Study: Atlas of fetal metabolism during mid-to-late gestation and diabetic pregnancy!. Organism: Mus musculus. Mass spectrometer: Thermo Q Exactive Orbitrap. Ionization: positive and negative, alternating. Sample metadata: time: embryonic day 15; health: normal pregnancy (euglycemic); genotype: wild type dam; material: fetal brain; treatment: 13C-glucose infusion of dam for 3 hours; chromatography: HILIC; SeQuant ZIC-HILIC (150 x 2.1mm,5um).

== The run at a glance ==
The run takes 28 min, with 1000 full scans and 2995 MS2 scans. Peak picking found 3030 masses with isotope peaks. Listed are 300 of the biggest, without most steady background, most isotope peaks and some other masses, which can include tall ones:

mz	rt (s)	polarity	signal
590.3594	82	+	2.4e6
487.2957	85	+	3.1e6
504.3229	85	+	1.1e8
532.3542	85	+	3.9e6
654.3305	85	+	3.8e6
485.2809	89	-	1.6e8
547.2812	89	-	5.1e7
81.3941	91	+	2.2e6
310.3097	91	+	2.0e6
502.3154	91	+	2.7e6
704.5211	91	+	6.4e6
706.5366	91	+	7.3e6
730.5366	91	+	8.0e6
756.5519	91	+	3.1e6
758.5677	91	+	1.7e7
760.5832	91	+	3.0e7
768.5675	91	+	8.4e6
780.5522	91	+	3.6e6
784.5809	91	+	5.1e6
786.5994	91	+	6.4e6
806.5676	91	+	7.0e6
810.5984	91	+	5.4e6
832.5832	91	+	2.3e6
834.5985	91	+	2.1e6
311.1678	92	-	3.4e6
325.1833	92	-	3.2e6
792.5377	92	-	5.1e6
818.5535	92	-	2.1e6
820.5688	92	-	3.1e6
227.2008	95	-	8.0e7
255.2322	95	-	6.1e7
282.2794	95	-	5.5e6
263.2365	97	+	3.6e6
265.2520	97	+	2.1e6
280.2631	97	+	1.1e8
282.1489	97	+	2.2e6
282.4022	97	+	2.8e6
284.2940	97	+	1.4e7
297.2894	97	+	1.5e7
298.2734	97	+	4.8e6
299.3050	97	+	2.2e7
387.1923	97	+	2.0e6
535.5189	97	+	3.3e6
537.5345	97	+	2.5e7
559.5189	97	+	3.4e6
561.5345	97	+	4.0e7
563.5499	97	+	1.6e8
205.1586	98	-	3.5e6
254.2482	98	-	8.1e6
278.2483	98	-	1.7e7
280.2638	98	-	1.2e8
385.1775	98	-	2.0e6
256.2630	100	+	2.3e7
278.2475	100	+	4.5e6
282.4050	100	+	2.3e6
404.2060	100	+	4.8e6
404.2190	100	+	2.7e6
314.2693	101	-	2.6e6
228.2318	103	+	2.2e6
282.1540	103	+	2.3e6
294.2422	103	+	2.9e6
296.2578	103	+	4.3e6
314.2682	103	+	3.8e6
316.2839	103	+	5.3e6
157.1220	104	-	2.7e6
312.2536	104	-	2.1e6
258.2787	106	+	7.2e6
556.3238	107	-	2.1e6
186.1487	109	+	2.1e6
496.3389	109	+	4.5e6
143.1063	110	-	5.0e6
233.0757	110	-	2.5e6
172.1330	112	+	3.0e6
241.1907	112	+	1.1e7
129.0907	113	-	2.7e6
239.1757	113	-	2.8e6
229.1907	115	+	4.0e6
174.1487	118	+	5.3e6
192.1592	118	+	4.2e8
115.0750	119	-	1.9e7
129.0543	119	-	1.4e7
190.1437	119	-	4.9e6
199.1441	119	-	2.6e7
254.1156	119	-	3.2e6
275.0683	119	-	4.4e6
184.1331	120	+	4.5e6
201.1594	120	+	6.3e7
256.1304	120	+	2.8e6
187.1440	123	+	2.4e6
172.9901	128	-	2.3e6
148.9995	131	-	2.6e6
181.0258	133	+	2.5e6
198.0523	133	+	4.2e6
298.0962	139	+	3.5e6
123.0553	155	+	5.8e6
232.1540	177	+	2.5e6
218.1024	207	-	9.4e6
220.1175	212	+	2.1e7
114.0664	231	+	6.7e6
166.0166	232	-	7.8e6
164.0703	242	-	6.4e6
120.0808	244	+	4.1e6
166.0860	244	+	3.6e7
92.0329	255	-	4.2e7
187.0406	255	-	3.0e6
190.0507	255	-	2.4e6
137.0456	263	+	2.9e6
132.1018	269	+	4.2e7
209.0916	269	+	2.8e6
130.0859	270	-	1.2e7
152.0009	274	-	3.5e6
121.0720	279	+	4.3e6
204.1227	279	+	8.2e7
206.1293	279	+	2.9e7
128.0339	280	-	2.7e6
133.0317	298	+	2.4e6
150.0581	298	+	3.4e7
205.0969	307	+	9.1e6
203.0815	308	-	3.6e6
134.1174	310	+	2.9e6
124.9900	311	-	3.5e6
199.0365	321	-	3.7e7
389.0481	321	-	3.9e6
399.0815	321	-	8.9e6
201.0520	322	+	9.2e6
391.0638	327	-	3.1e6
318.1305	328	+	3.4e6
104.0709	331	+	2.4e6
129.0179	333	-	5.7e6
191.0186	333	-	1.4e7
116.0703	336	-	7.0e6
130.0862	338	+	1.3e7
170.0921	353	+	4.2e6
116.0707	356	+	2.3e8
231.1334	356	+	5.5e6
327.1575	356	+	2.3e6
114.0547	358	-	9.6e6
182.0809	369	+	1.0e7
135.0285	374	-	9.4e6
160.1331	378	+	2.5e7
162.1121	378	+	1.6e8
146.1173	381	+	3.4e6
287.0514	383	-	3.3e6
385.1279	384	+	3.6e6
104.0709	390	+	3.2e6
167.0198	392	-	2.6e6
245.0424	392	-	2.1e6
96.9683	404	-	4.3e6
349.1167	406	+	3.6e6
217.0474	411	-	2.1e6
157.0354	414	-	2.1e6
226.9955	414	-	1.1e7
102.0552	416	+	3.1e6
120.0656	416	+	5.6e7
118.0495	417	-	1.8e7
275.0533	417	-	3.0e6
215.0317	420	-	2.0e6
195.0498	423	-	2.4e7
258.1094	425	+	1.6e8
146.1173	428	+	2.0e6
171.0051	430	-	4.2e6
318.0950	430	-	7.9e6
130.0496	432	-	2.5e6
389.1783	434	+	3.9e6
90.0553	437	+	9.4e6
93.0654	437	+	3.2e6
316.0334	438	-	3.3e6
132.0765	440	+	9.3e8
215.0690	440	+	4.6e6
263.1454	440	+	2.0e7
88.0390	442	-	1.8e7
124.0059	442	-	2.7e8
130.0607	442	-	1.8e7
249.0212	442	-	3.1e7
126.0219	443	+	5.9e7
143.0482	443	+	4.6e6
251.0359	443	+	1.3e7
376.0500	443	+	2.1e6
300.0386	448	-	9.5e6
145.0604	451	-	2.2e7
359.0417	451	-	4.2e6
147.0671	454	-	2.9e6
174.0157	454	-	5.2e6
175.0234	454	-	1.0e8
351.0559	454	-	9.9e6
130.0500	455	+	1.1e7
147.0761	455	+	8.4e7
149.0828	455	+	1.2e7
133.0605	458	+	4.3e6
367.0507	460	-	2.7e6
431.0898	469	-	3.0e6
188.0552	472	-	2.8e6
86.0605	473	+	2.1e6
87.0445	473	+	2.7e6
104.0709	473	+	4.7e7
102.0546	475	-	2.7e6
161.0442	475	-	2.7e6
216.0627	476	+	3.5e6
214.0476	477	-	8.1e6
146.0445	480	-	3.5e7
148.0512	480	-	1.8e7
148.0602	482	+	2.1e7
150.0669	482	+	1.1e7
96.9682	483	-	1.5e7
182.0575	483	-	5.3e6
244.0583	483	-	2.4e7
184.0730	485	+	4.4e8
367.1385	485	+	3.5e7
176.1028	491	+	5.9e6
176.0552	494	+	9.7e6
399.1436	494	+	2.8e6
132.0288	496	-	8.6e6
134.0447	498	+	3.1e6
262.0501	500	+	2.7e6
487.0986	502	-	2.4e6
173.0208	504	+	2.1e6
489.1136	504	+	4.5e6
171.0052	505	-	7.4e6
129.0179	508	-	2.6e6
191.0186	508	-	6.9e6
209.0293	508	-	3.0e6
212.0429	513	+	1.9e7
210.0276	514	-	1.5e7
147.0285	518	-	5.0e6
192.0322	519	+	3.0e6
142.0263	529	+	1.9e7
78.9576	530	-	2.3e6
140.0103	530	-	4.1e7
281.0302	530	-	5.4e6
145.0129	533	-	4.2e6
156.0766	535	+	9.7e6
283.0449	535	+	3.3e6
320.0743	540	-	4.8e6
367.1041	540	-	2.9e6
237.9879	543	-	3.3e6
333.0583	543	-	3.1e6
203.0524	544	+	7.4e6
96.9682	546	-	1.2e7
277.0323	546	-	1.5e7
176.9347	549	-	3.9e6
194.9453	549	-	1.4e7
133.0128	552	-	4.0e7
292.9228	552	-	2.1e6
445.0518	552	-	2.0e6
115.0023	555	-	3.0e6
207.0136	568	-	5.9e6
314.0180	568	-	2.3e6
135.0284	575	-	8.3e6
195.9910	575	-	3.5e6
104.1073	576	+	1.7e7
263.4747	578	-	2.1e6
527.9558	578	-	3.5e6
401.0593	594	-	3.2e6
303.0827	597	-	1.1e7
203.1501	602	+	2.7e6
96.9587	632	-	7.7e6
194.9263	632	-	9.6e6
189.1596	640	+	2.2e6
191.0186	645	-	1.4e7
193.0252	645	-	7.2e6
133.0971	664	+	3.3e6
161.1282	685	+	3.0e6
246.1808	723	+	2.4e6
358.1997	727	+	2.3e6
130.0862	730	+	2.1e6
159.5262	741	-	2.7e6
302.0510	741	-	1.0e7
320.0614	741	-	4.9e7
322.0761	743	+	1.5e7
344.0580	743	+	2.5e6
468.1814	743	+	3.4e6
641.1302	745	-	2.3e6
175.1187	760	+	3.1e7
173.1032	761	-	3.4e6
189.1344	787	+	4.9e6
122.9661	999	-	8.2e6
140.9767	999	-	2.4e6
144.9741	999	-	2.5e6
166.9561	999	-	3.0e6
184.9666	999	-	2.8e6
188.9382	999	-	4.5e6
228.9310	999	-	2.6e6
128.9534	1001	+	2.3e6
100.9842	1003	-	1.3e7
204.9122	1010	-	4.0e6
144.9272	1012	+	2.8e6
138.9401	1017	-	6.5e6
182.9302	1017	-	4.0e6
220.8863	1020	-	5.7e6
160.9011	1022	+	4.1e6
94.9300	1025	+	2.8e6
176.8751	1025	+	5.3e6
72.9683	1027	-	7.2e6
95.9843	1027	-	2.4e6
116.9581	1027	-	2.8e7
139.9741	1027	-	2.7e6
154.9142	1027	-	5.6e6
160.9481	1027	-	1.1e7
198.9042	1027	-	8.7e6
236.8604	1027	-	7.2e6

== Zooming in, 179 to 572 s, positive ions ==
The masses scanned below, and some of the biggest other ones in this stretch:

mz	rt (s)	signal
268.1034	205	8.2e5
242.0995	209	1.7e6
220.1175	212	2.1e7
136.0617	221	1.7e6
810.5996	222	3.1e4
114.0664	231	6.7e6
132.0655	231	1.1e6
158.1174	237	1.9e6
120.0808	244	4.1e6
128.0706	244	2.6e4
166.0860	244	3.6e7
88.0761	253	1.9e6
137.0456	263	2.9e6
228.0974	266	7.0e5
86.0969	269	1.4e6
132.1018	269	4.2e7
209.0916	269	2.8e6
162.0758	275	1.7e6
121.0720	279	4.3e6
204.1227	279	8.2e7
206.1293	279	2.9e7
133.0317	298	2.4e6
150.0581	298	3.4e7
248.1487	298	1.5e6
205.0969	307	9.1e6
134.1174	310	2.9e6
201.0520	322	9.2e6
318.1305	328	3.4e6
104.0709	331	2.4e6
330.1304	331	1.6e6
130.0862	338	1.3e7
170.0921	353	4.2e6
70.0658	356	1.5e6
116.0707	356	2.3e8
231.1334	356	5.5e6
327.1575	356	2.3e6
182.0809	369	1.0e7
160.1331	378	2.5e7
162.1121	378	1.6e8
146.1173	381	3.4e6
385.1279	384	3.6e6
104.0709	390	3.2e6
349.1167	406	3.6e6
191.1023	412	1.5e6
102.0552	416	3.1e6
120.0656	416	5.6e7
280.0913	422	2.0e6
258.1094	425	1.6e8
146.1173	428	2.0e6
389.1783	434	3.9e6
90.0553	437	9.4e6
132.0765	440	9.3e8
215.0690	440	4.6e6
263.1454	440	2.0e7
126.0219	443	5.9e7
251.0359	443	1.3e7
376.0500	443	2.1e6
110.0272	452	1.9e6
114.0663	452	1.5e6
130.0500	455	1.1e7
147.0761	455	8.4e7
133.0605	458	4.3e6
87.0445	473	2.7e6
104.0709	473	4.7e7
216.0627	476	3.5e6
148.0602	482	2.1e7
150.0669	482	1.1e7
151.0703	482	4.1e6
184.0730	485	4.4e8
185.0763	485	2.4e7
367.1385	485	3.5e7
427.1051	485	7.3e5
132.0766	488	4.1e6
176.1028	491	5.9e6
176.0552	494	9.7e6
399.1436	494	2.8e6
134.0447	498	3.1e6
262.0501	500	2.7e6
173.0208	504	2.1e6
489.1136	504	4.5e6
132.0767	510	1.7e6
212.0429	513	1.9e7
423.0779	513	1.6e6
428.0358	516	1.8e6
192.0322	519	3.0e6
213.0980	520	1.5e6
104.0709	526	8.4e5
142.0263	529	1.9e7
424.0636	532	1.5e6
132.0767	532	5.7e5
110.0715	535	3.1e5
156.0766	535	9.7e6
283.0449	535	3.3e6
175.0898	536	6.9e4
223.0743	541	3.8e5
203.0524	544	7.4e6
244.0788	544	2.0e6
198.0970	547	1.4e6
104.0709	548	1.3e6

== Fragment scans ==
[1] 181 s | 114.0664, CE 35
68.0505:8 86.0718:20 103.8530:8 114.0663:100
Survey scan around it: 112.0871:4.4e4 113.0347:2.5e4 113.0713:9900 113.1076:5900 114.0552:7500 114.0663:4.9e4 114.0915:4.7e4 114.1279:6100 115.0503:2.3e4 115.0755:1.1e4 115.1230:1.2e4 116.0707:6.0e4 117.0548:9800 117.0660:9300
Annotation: C4H8N3O+; most likely C4H7N3O as [M+H]+. No structure assigned. The spectrum may be mixed.
Chance of each structure for C4H7N3O [M+H]+:
  0.27 Creatinine, CN1CC(=O)NC1=N
  0.73 something else
Peaks:
  m/z 86.0718 C3H8N3+ loss of CO
  m/z 114.0663 C4H8N3O+ (precursor)

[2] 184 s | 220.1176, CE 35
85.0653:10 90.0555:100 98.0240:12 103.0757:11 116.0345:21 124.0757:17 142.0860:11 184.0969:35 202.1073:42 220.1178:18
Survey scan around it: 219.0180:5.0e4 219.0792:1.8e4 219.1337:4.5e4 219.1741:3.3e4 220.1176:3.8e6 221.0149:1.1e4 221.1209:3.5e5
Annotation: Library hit: pantothenic acid; C9H17NO5; [M+H]+; CC(C)(CO)C(O)C(=O)NCCC(=O)O. (Organooxygen compounds).
Peaks:
  m/z 85.0653 C5H9O+
  m/z 90.0555 C3H8NO2+
  m/z 98.0240 C4H4NO2+
  m/z 103.0757 C5H11O2+ (*C(O)C(C)(C)CO)
  m/z 116.0345 C4H6NO3+ (*C(=O)NCCC(=O)O)
  m/z 124.0757 C7H10NO+
  m/z 142.0860 C7H12NO2+ loss of C2H6O3
  m/z 184.0969 C9H14NO3+ loss of 2 H2O
  m/z 202.1073 C9H16NO4+ loss of H2O
  m/z 220.1178 C9H18NO5+ (precursor)

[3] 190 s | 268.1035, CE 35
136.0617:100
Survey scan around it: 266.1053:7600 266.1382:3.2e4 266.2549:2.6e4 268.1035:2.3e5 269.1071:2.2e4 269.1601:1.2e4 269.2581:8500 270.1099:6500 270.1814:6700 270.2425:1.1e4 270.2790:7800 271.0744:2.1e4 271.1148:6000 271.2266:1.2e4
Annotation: C10H14N5O4+; most likely C10H13N5O4 as [M+H]+. No structure assigned.
Chance of each structure for C10H13N5O4 [M+H]+:
  0.22 Adenosine, Nc1ncnc2c1ncn2C1OC(CO)C(O)C1O
  0.03 2-(hydroxymethyl)-5-(2-imino-1H-purin-9-yl)oxolane-3,4-diol, N=c1nc2c(c[nH]1)ncn2C1OC(CO)C(O)C1O
  0.75 something else
Peaks:
  m/z 136.0617 C5H6N5+

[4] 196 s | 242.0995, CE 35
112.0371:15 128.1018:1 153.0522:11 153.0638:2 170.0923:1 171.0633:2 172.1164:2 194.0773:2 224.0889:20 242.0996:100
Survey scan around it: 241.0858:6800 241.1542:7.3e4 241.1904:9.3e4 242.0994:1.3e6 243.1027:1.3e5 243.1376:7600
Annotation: This mass peaks at the same time as that of scan 2, and the two masses fit one molecule, C9H17NO5, as [M+H]+ there and [M+Na]+ here. Level 2: pantothenic acid | C9H17NO5 | [M+Na]+ | C(=O)(NCCC(=O)O)C(O)C(C)(C)CO. (Organooxygen compounds).
Peaks:
  m/z 112.0371 C3H7NNaO2+
  m/z 153.0522 C6H10NaO3+ loss of C3H7NO2
  m/z 171.0633 C6H12NaO4+ loss of C3H5NO
  m/z 224.0889 C9H15NNaO4+ loss of H2O
  m/z 242.0996 C9H17NNaO5+ (precursor)

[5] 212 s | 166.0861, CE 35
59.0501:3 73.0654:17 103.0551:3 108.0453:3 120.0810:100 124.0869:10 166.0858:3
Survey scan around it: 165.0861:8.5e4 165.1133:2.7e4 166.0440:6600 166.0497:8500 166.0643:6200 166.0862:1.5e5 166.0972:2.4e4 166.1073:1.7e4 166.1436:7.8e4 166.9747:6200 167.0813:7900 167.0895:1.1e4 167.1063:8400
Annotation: C9H11NO2, seen as [M+H]+; assigned to Phenylalanine, NC(Cc1ccccc1)C(=O)O. Class: Carboxylic acids and derivatives.
Chance of each structure for C9H11NO2 [M+H]+:
  0.91 Phenylalanine, NC(Cc1ccccc1)C(=O)O
  0.09 something else
Peaks:
  m/z 73.0654 C4H9O+ loss of C5H3NO
  m/z 120.0810 C8H10N+ phenylalanine immonium
  m/z 166.0858 C9H12NO2+ (precursor)

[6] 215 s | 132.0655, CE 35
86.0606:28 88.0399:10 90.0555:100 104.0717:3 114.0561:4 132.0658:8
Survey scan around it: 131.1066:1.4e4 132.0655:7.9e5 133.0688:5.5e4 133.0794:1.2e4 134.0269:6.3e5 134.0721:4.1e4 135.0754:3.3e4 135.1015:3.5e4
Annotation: C5H10NO3+; most likely C5H9NO3 as [M+H]+. No structure assigned. Class: Carboxylic acids and derivatives.
Chance of each structure for C5H9NO3 [M+H]+:
  0.31 4-hydroxyproline, O=C(O)C1CC(O)CN1
  0.11 N-acetylalanine, CC(=O)NC(C)C(=O)O
  0.58 something else
Peaks:
  m/z 86.0606 C4H8NO+ loss of CH2O2
  m/z 88.0399 C3H6NO2+ loss of C2H4O
  m/z 90.0555 C3H8NO2+ loss of C2H2O
  m/z 114.0561 C5H8NO2+ loss of H2O
  m/z 132.0658 C5H10NO3+ (precursor)

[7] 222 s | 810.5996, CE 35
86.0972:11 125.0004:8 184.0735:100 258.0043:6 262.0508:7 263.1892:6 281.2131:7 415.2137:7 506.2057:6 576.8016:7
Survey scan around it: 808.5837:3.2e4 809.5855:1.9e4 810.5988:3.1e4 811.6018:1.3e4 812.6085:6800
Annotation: [M+H]+ of PC 38:4, C46H84NO8P (rule-based lipid annotation).
Peaks:
  m/z 86.0972 C5H12N+
  m/z 125.0004 C2H6O4P+
  m/z 184.0735 C5H15NO4P+
  m/z 281.2131 C17H29O3+

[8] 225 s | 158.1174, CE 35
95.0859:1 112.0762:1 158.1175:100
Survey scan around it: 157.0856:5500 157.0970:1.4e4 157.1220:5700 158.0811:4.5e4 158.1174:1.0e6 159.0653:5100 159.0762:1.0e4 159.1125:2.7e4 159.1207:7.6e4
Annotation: C8H16NO2+; most likely C8H15NO2 as [M+H]+. No structure assigned.
Chance of each structure for C8H15NO2 [M+H]+:
  0.07 tranexamic acid, NCC1CCC(C(=O)O)CC1
  0.03 7-methylazepane-2-carboxylic acid, CC1CCCCC(C(=O)O)N1
  0.90 something else
Peaks:
  m/z 95.0859 C7H11+ loss of CH5NO2
  m/z 112.0762 C6H10NO+ loss of C2H6O
  m/z 158.1175 C8H16NO2+ (precursor)

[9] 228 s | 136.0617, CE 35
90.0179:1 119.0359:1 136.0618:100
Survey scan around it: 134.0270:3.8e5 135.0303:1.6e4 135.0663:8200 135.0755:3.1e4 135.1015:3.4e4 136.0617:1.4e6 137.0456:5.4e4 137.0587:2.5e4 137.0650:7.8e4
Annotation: Composition C5H6N5+; not identified further.
Peaks:
  m/z 119.0359 C5H3N4+ loss of NH3
  m/z 136.0618 C5H6N5+ (precursor)

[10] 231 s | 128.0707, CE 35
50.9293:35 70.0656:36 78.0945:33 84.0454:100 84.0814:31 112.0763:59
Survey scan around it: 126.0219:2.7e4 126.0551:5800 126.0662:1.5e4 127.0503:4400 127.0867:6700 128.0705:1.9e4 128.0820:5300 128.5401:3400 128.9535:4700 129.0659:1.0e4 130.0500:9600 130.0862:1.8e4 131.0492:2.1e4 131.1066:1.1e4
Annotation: Composition C6H10NO2+; not identified further.
Peaks:
  m/z 70.0656 C4H8N+ loss of C2H2O2
  m/z 84.0454 C4H6NO+ loss of C2H4O
  m/z 84.0814 C5H10N+ loss of CO2

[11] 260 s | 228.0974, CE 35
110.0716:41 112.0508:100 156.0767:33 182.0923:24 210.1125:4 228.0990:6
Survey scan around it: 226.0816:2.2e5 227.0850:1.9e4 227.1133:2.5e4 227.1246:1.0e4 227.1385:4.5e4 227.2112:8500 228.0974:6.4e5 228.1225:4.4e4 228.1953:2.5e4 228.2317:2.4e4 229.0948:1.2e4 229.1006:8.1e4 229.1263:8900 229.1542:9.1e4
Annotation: C9H14N3O4+; most likely C9H13N3O4 as [M+H]+. No structure assigned. Class: Pyrimidine nucleosides.
Chance of each structure for C9H13N3O4 [M+H]+:
  0.39 Deoxycytidine, N=c1ccn(C2CC(O)C(CO)O2)c(O)n1
  0.04 Nc1ccn(C2COC(CO)CO2)c(=O)n1
  0.57 something else
Peaks:
  m/z 110.0716 C5H8N3+
  m/z 112.0508 C4H6N3O+
  m/z 156.0767 C6H10N3O2+ loss of C3H4O2
  m/z 182.0923 C8H12N3O2+ loss of CH2O2
  m/z 228.0990 C9H14N3O4+ (precursor)

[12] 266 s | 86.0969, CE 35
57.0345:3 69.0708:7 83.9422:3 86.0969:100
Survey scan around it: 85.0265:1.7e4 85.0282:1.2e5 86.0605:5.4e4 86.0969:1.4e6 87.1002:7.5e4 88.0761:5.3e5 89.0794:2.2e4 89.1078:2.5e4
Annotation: Composition C5H12N+; not identified further. Possibly formed in the source.
Peaks:
  m/z 69.0708 C5H9+ loss of NH3
  m/z 86.0969 C5H12N+ (precursor)

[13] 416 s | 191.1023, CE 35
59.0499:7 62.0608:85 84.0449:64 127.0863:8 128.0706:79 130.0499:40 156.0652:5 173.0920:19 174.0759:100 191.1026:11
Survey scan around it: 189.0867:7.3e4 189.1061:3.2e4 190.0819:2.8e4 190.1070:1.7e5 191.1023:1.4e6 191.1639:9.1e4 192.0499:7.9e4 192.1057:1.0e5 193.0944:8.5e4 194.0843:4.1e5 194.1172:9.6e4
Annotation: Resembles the [M+H]+ spectrum of Glutamylglycine (NC(CCC(=O)NCC(=O)O)C(=O)O, m/z 205.0819); the precursor differs by +H2 -O. Ion C7H15N2O4+, neutral C7H14N2O4. Suggests a carbonyl reduced to CH2. The formula is firmer than the structure.
Peaks:
  m/z 62.0608 C2H8NO+
  m/z 84.0449 C4H6NO+
  m/z 128.0706 C6H10NO2+ loss of CH5NO2
  m/z 130.0499 C5H8NO3+ loss of C2H7NO
  m/z 174.0759 C7H12NO4+ loss of NH3
  m/z 191.1026 C7H15N2O4+ (precursor)

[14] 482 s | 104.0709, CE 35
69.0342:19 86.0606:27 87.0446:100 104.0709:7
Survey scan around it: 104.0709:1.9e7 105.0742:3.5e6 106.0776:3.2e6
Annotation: Precursor loses NH3 to 87.0446, H2O to 86.0606, H2O + NH3 to 69.0342. By mass alone: 87.0446 C4H7O2+, 86.0606 C4H8NO+. Formula: undetermined. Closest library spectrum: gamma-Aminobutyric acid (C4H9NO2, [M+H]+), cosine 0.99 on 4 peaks; too weak to name it.

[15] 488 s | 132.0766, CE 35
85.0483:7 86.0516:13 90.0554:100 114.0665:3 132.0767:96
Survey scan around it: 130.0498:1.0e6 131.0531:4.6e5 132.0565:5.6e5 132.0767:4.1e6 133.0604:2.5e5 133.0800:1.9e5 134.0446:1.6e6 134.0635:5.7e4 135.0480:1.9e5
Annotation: [M+H]+ of C4H9N3O2; best candidate, uncertain: Creatine, CN(CC(=O)O)C(=N)N. Class: Carboxylic acids and derivatives.
Chance of each structure for C4H9N3O2 [M+H]+:
  0.67 Creatine, CN(CC(=O)O)C(=N)N
  0.33 something else
Peaks:
  m/z 90.0554 C3H8NO2+ loss of CH2N2
  m/z 132.0767 C4H10N3O2+ (precursor)

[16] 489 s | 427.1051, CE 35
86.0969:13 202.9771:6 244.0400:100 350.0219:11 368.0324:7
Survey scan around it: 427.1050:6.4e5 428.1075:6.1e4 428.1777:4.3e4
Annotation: By mass alone: 86.0969 C5H12N+. Candidate ion formulas, none certain: C22H20ClN2O5+ 0.10. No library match.

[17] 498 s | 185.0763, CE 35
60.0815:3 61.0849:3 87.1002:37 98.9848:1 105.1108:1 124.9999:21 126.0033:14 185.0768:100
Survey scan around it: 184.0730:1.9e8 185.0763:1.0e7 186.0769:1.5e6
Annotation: Composition C5H15NO4P+; not identified further. The selected precursor is its M+1 isotope peak.

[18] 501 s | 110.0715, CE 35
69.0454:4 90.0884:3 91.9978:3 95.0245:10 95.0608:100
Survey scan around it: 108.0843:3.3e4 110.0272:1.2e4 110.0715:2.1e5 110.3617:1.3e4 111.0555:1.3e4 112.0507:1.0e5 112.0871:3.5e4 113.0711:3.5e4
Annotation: Composition C5H8N3+; not identified further.

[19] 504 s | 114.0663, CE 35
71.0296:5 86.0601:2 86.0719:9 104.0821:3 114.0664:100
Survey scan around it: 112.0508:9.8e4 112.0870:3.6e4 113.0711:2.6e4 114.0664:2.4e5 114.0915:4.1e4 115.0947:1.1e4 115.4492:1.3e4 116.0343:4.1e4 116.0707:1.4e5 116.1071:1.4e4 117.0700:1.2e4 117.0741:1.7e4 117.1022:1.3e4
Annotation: [M+H]+ of C4H7N3O; best candidate, uncertain: Creatinine, CN1CC(=O)NC1=N.

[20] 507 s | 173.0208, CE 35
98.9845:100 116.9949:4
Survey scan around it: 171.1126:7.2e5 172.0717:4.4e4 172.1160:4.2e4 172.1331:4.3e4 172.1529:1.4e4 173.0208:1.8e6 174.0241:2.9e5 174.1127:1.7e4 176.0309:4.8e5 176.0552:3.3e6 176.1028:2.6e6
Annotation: Formula: undetermined. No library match.

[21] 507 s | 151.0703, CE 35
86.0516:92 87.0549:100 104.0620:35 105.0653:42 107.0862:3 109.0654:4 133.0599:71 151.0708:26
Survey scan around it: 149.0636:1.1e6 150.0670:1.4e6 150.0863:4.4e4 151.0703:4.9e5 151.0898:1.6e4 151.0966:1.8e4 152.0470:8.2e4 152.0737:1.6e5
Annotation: Precursor loses H2O to 133.0599, CH2O2 to 105.0653, CH2O2 + H2O to 87.0549. By mass alone: 105.0653 C3H9N2O2+, 87.0549 C3H7N2O+. Formula: undetermined. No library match.

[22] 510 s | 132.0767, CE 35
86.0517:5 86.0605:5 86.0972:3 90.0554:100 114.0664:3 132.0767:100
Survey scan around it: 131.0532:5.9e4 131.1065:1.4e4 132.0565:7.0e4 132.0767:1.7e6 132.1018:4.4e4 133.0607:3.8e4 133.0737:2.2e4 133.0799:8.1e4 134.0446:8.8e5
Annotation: [M+H]+ of C4H9N3O2; best candidate, uncertain: Creatine, CN(CC(=O)O)C(=N)N. Class: Carboxylic acids and derivatives.
Chance of each structure for C4H9N3O2 [M+H]+:
  0.68 Creatine, CN(CC(=O)O)C(=N)N
  0.32 something else
Peaks:
  m/z 90.0554 C3H8NO2+ loss of CH2N2
  m/z 132.0767 C4H10N3O2+ (precursor)

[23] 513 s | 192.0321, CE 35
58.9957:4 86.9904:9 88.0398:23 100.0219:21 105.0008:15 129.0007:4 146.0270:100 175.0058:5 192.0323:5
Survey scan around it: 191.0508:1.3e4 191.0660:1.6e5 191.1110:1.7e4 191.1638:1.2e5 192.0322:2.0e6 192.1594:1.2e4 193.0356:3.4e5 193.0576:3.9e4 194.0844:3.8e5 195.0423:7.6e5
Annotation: [M+H]+ of C6H9NO4S; best candidate, uncertain: 2-methyl-1,3-thiazolidine-2,4-dicarboxylic acid, CC1(C(=O)O)NC(C(=O)O)CS1. Class: Carboxylic acids and derivatives.
Chance of each structure for C6H9NO4S [M+H]+:
  0.50 2-methyl-1,3-thiazolidine-2,4-dicarboxylic acid, CC1(C(=O)O)NC(C(=O)O)CS1
  0.08 2-(carboxymethyl)-1,3-thiazolidine-4-carboxylic acid, O=C(O)CC1NC(C(=O)O)CS1
  0.05 2-methyl-1,3-thiazolidine-2,5-dicarboxylic acid, CC1(C(=O)O)NCC(C(=O)O)S1
  0.04 thiomorpholine-3,5-dicarboxylic acid, O=C(O)C1CSCC(C(=O)O)N1
  0.33 something else
Peaks:
  m/z 86.9904 C3H3OS+
  m/z 88.0398 C3H6NO2+
  m/z 100.0219 C4H6NS+ loss of C2H4O4
  m/z 105.0008 C3H5O2S+ loss of C3H5NO2
  m/z 129.0007 C5H5O2S+ loss of CH5NO2
  m/z 146.0270 C5H8NO2S+ loss of CH2O2
  m/z 175.0058 C6H7O4S+ loss of NH3
  m/z 192.0323 C6H10NO4S+ (precursor)

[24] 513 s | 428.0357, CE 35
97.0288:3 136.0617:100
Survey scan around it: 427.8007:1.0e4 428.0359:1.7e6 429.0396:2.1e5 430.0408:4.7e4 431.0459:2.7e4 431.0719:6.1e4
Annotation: [M+H]+ of C10H15N5O10P2; best candidate, uncertain: Adenosine 5'-diphosphate, Nc1ncnc2c1ncn2C1OC(COP(=O)(O)OP(=O)(O)O)C(O)C1O. Class: Purine nucleotides.
Chance of each structure for C10H15N5O10P2 [M+H]+:
  0.69 Adenosine 5'-diphosphate, Nc1ncnc2c1ncn2C1OC(COP(=O)(O)OP(=O)(O)O)C(O)C1O
  0.05 Adenosine 3',5'-diphosphate, Nc1ncnc2c1ncn2C1OC(COP(=O)(O)O)C(OP(=O)(O)O)C1O
  0.26 something else
Peaks:
  m/z 136.0617 C5H6N5+

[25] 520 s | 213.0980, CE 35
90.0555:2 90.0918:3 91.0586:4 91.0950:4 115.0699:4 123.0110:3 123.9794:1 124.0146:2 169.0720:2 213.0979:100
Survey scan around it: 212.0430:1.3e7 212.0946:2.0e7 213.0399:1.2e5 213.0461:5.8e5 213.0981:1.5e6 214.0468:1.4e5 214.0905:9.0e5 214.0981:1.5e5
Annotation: Composition C7H18NO4S+; not identified further. Class: Organic sulfonic acids and derivatives. The selected precursor is its M+1 isotope peak.

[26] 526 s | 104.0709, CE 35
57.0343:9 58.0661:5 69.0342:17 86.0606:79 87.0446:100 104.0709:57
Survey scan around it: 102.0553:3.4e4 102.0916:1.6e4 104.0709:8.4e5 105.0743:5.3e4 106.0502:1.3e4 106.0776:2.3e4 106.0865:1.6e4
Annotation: [M+H]+ of C4H9NO2, probably gamma-Aminobutyric acid, NCCCC(=O)O.
Chance of each structure for C4H9NO2 [M+H]+:
  0.74 gamma-Aminobutyric acid, NCCCC(=O)O
  0.26 something else
Peaks:
  m/z 57.0343 C3H5O+ loss of CH5NO
  m/z 58.0661 C3H8N+ loss of CH2O2
  m/z 69.0342 C4H5O+ loss of H2O + NH3
  m/z 86.0606 C4H8NO+ loss of H2O
  m/z 87.0446 C4H7O2+ loss of NH3
  m/z 104.0709 C4H10NO2+ (precursor)

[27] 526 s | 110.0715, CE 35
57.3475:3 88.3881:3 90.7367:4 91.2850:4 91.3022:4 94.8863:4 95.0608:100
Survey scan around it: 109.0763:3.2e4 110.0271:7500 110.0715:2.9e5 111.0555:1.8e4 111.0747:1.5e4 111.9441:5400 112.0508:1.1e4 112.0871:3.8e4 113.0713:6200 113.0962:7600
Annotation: Ion formula probably C5H8N3+. A better scan would help confirm this.

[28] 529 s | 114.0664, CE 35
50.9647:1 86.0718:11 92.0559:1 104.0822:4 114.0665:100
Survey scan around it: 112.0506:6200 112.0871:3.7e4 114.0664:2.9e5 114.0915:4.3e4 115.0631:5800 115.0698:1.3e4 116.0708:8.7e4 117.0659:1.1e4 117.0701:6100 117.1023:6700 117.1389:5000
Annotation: C4H8N3O+; most likely C4H7N3O as [M+H]+. No structure assigned.
Chance of each structure for C4H7N3O [M+H]+:
  0.21 Creatinine, Cn1cc(O)nc1N
  0.79 something else
Peaks:
  m/z 86.0718 C3H8N3+ loss of CO
  m/z 114.0665 C4H8N3O+ (precursor)

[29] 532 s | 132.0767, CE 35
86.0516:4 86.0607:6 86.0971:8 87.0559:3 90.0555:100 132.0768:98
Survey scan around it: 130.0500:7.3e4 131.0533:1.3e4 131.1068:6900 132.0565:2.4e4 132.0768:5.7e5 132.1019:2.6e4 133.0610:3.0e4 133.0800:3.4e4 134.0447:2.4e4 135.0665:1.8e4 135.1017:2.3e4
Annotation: [M+H]+ of C4H9N3O2; best candidate, uncertain: Creatine, CN(CC(=O)O)C(=N)N. Class: Carboxylic acids and derivatives.
Chance of each structure for C4H9N3O2 [M+H]+:
  0.68 Creatine, CN(CC(=O)O)C(=N)N
  0.32 something else
Peaks:
  m/z 90.0555 C3H8NO2+ loss of CH2N2
  m/z 132.0768 C4H10N3O2+ (precursor)

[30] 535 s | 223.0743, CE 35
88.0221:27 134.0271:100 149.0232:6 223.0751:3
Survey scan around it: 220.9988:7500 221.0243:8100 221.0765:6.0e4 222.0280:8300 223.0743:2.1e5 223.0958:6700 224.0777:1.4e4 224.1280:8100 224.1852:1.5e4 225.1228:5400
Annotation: [M+H]+ of C7H14N2O4S, probably Cystathionine, NC(CCSCC(N)C(=O)O)C(=O)O. Class: Carboxylic acids and derivatives.
Chance of each structure for C7H14N2O4S [M+H]+:
  0.88 Cystathionine, NC(CCSCC(N)C(=O)O)C(=O)O
  0.12 something else
Peaks:
  m/z 88.0221 C3H6NS+
  m/z 134.0271 C4H8NO2S+ loss of C3H7NO2
  m/z 223.0751 C7H15N2O4S+ (precursor)

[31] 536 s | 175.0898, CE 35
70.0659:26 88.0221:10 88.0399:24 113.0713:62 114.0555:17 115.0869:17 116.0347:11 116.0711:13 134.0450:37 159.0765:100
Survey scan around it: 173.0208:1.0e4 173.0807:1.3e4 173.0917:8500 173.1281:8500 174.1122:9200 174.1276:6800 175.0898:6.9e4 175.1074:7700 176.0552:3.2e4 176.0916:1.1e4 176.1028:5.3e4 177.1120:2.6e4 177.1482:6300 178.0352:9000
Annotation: By mass alone: 115.0869 C5H11N2O+, 113.0713 C5H9N2O+, 70.0659 C4H8N+. Often a marker: 70.0659 (proline immonium); isomers are possible. Formula: undetermined. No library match.

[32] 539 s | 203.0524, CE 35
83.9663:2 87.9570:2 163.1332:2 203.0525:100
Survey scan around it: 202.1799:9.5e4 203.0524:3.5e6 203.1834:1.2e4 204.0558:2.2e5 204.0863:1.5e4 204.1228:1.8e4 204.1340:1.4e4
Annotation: Ion formula probably C6H12NaO6+. This ion alone may not settle the call.

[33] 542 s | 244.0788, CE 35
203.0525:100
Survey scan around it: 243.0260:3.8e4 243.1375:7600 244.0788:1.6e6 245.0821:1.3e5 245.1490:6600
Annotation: Candidate ion formulas, none certain: C14H14NOS+ 0.46. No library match.

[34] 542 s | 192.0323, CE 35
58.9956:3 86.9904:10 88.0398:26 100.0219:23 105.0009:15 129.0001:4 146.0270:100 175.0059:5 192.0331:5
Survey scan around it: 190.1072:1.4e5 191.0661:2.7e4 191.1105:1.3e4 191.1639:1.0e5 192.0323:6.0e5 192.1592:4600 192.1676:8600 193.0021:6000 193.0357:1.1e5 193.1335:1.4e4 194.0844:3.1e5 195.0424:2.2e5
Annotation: [M+H]+ of C6H9NO4S; best candidate, uncertain: 2-methyl-1,3-thiazolidine-2,4-dicarboxylic acid, CC1(C(=O)O)NC(C(=O)O)CS1. Class: Carboxylic acids and derivatives.
Chance of each structure for C6H9NO4S [M+H]+:
  0.50 2-methyl-1,3-thiazolidine-2,4-dicarboxylic acid, CC1(C(=O)O)NC(C(=O)O)CS1
  0.08 2-(carboxymethyl)-1,3-thiazolidine-4-carboxylic acid, O=C(O)CC1NC(C(=O)O)CS1
  0.05 2-methyl-1,3-thiazolidine-2,5-dicarboxylic acid, CC1(C(=O)O)NCC(C(=O)O)S1
  0.04 thiomorpholine-3,5-dicarboxylic acid, O=C(O)C1CSCC(C(=O)O)N1
  0.33 something else
Peaks:
  m/z 86.9904 C3H3OS+
  m/z 88.0398 C3H6NO2+
  m/z 100.0219 C4H6NS+ loss of C2H4O4
  m/z 105.0009 C3H5O2S+ loss of C3H5NO2
  m/z 146.0270 C5H8NO2S+ loss of CH2O2
  m/z 175.0059 C6H7O4S+ loss of NH3
  m/z 192.0331 C6H10NO4S+ (precursor)

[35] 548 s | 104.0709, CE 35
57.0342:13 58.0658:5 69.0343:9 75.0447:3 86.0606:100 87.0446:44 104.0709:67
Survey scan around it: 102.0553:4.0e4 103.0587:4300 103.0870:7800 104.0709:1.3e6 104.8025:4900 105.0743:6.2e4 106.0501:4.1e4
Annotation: [M+H]+ of C4H9NO2, probably gamma-Aminobutyric acid, NCCCC(=O)O.
Chance of each structure for C4H9NO2 [M+H]+:
  0.71 gamma-Aminobutyric acid, NCCCC(=O)O
  0.29 something else
Peaks:
  m/z 57.0342 C3H5O+ loss of CH5NO
  m/z 58.0658 C3H8N+ loss of CH2O2
  m/z 69.0343 C4H5O+ loss of H2O + NH3
  m/z 86.0606 C4H8NO+ loss of H2O
  m/z 87.0446 C4H7O2+ loss of NH3
  m/z 104.0709 C4H10NO2+ (precursor)

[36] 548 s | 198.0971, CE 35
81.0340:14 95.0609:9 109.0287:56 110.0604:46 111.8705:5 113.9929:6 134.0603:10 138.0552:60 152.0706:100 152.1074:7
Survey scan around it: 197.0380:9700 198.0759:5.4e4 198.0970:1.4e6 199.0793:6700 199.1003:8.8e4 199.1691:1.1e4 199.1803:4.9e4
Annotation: Ion formula probably C6H16NO6+. Some main peaks are unassigned, so the spectrum may be mixed.

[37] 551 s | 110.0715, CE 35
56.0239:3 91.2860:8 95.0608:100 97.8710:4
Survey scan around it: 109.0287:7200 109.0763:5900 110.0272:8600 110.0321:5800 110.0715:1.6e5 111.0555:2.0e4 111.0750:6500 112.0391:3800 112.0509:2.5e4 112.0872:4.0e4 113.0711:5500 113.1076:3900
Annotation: Ion formula probably C5H8N3+.

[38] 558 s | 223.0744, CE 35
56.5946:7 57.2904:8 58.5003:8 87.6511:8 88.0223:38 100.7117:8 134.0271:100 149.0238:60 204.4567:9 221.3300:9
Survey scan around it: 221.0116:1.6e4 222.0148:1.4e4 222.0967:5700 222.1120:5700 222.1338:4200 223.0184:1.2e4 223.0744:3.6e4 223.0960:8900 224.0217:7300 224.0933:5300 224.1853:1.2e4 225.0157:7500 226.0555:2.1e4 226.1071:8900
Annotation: C7H14N2O4S, seen as [M+H]+; assigned to Cystathionine, NC(CCSCC(N)C(=O)O)C(=O)O. Class: Carboxylic acids and derivatives.
Chance of each structure for C7H14N2O4S [M+H]+:
  0.91 Cystathionine, NC(CCSCC(N)C(=O)O)C(=O)O
  0.09 something else
Peaks:
  m/z 88.0223 C3H6NS+
  m/z 134.0271 C4H8NO2S+ loss of C3H7NO2

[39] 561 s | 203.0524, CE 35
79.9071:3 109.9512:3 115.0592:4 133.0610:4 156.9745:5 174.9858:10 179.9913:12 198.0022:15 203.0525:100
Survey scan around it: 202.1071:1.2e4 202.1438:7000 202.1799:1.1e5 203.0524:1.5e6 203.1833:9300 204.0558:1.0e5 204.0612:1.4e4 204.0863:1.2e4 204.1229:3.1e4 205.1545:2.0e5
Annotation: Ion formula probably C6H12NaO6+. This ion alone may not settle the call.

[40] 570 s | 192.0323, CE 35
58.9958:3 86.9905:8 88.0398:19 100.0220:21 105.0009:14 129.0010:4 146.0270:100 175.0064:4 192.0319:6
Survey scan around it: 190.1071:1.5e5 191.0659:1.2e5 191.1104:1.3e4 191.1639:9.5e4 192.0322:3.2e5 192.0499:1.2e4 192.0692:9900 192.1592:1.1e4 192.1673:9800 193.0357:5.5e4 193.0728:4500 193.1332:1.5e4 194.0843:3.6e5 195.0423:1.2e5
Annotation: [M+H]+ of C6H9NO4S; best candidate, uncertain: 2-methyl-1,3-thiazolidine-2,4-dicarboxylic acid, CC1(C(=O)O)NC(C(=O)O)CS1. Class: Carboxylic acids and derivatives.
Chance of each structure for C6H9NO4S [M+H]+:
  0.50 2-methyl-1,3-thiazolidine-2,4-dicarboxylic acid, CC1(C(=O)O)NC(C(=O)O)CS1
  0.08 2-(carboxymethyl)-1,3-thiazolidine-4-carboxylic acid, O=C(O)CC1NC(C(=O)O)CS1
  0.05 2-methyl-1,3-thiazolidine-2,5-dicarboxylic acid, CC1(C(=O)O)NCC(C(=O)O)S1
  0.04 thiomorpholine-3,5-dicarboxylic acid, O=C(O)C1CSCC(C(=O)O)N1
  0.33 something else
Peaks:
  m/z 86.9905 C3H3OS+
  m/z 88.0398 C3H6NO2+
  m/z 100.0220 C4H6NS+ loss of C2H4O4
  m/z 105.0009 C3H5O2S+ loss of C3H5NO2
  m/z 129.0010 C5H5O2S+ loss of CH5NO2
  m/z 146.0270 C5H8NO2S+ loss of CH2O2
  m/z 175.0064 C6H7O4S+ loss of NH3
  m/z 192.0319 C6H10NO4S+ (precursor)

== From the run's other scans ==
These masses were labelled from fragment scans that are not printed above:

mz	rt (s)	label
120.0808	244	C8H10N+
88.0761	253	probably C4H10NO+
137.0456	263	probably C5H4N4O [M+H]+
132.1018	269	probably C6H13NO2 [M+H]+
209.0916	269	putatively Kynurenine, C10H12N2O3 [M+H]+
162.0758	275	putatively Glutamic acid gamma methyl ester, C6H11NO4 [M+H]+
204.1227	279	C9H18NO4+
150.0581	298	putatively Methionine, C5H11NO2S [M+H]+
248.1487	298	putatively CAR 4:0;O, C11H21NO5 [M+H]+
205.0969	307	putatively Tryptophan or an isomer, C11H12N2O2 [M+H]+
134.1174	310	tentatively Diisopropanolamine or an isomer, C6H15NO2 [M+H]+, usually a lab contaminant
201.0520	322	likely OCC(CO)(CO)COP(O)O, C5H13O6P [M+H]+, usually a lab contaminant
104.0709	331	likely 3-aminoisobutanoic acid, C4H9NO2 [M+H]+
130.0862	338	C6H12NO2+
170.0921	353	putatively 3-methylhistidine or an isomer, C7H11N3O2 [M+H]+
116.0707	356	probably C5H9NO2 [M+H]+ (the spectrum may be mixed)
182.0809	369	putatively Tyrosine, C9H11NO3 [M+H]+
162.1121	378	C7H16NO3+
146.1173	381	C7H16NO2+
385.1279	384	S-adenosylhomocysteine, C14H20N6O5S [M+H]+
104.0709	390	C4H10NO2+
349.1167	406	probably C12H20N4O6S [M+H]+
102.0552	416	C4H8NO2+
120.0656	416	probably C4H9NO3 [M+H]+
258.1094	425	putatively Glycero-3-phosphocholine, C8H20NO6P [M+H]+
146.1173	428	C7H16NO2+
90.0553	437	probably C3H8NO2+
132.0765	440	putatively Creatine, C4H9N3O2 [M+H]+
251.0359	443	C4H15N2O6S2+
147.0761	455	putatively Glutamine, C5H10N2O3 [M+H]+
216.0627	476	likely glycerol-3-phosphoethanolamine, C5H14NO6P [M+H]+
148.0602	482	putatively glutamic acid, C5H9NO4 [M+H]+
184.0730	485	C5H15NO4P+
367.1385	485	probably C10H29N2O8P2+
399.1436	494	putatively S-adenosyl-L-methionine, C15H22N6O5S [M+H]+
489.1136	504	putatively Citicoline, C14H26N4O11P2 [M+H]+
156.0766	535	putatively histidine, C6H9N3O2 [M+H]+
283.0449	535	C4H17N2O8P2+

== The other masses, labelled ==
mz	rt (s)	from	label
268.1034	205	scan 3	probably C10H13N5O4 [M+H]+
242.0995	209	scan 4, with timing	probably [M+Na]+ of the molecule that gives 220.1175 (putatively pantothenic acid)
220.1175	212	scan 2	putatively pantothenic acid, C9H17NO5 [M+H]+
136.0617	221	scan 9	C5H6N5+
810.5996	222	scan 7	PC 38:4, C46H84NO8P [M+H]+
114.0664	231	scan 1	probably C4H7N3O [M+H]+ (the spectrum may be mixed)
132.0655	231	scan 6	probably C5H9NO3 [M+H]+
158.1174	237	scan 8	probably C8H15NO2 [M+H]+
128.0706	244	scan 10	C6H10NO2+
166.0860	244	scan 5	Phenylalanine, C9H11NO2 [M+H]+
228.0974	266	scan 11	probably C9H13N3O4 [M+H]+
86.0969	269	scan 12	probably C5H12N+
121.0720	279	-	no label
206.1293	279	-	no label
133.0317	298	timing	probably [M+H-NH3]+ of the molecule that gives 150.0581 (putatively Methionine)
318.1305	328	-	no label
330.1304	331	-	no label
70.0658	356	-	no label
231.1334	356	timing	probably [2M+H]+ of the molecule that gives 116.0707 (C5H9NO2)
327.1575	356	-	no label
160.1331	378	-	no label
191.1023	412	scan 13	probably C7H14N2O4 [M+H]+
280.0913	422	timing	probably [M+Na]+ of the molecule that gives 258.1094 (putatively Glycero-3-phosphocholine)
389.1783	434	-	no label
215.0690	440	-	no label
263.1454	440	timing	probably [2M+H]+ of the molecule that gives 132.0765 (putatively Creatine)
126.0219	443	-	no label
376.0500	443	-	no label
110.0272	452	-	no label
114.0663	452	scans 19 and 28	tentatively Creatinine, C4H7N3O [M+H]+
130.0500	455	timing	probably [M+H-NH3]+ of the molecule that gives 147.0761 (putatively Glutamine)
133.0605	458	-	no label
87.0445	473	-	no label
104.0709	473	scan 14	no label
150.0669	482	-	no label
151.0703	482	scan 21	no label
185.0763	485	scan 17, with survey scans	probably an isotope peak of 184.0730
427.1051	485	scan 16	no label
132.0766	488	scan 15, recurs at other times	tentatively Creatine, C4H9N3O2 [M+H]+ (perhaps background, or a peak's tail)
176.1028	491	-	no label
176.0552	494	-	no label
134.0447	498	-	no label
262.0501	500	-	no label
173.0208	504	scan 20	no label
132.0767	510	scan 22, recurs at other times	tentatively Creatine, C4H9N3O2 [M+H]+ (perhaps background, or a peak's tail)
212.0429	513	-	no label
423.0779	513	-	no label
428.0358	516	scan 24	tentatively Adenosine 5'-diphosphate, C10H15N5O10P2 [M+H]+
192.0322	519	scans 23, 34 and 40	tentatively 2-methyl-1,3-thiazolidine-2,4-dicarboxylic acid, C6H9NO4S [M+H]+
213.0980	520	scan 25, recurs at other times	perhaps an isotope peak of C7H18NO4S+ (perhaps background, or a peak's tail)
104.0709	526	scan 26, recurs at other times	likely gamma-Aminobutyric acid, C4H9NO2 [M+H]+ (perhaps background, or a peak's tail)
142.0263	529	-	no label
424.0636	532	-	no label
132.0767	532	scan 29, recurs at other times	tentatively Creatine, C4H9N3O2 [M+H]+ (perhaps background, or a peak's tail)
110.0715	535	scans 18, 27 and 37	probably C5H8N3+
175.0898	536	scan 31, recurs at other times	no label (perhaps background, or a peak's tail)
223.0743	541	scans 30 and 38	likely Cystathionine, C7H14N2O4S [M+H]+
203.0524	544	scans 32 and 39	tentatively C6H12NaO6+
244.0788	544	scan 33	no label
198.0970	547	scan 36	tentatively C6H16NO6+ (the spectrum may be mixed)
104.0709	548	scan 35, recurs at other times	likely gamma-Aminobutyric acid, C4H9NO2 [M+H]+ (perhaps background, or a peak's tail)

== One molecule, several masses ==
- At 212 s, 2 masses probably come from one molecule, putatively pantothenic acid (C9H17NO5): 220.1175 [M+H]+ and 242.0995 [M+Na]+.
- At 298 s, 2 masses probably come from one molecule, putatively Methionine (C5H11NO2S): 150.0581 [M+H]+ and 133.0317 [M+H-NH3]+.
- At 356 s, 2 masses probably come from one molecule, C5H9NO2: 116.0707 [M+H]+ and 231.1334 [2M+H]+.
- At 425 s, 2 masses probably come from one molecule, putatively Glycero-3-phosphocholine (C8H20NO6P): 258.1094 [M+H]+ and 280.0913 [M+Na]+.
- At 440 s, 2 masses probably come from one molecule, putatively Creatine (C4H9N3O2): 132.0765 [M+H]+ and 263.1454 [2M+H]+.
- At 455 s, 2 masses probably come from one molecule, putatively Glutamine (C5H10N2O3): 147.0761 [M+H]+ and 130.0500 [M+H-NH3]+.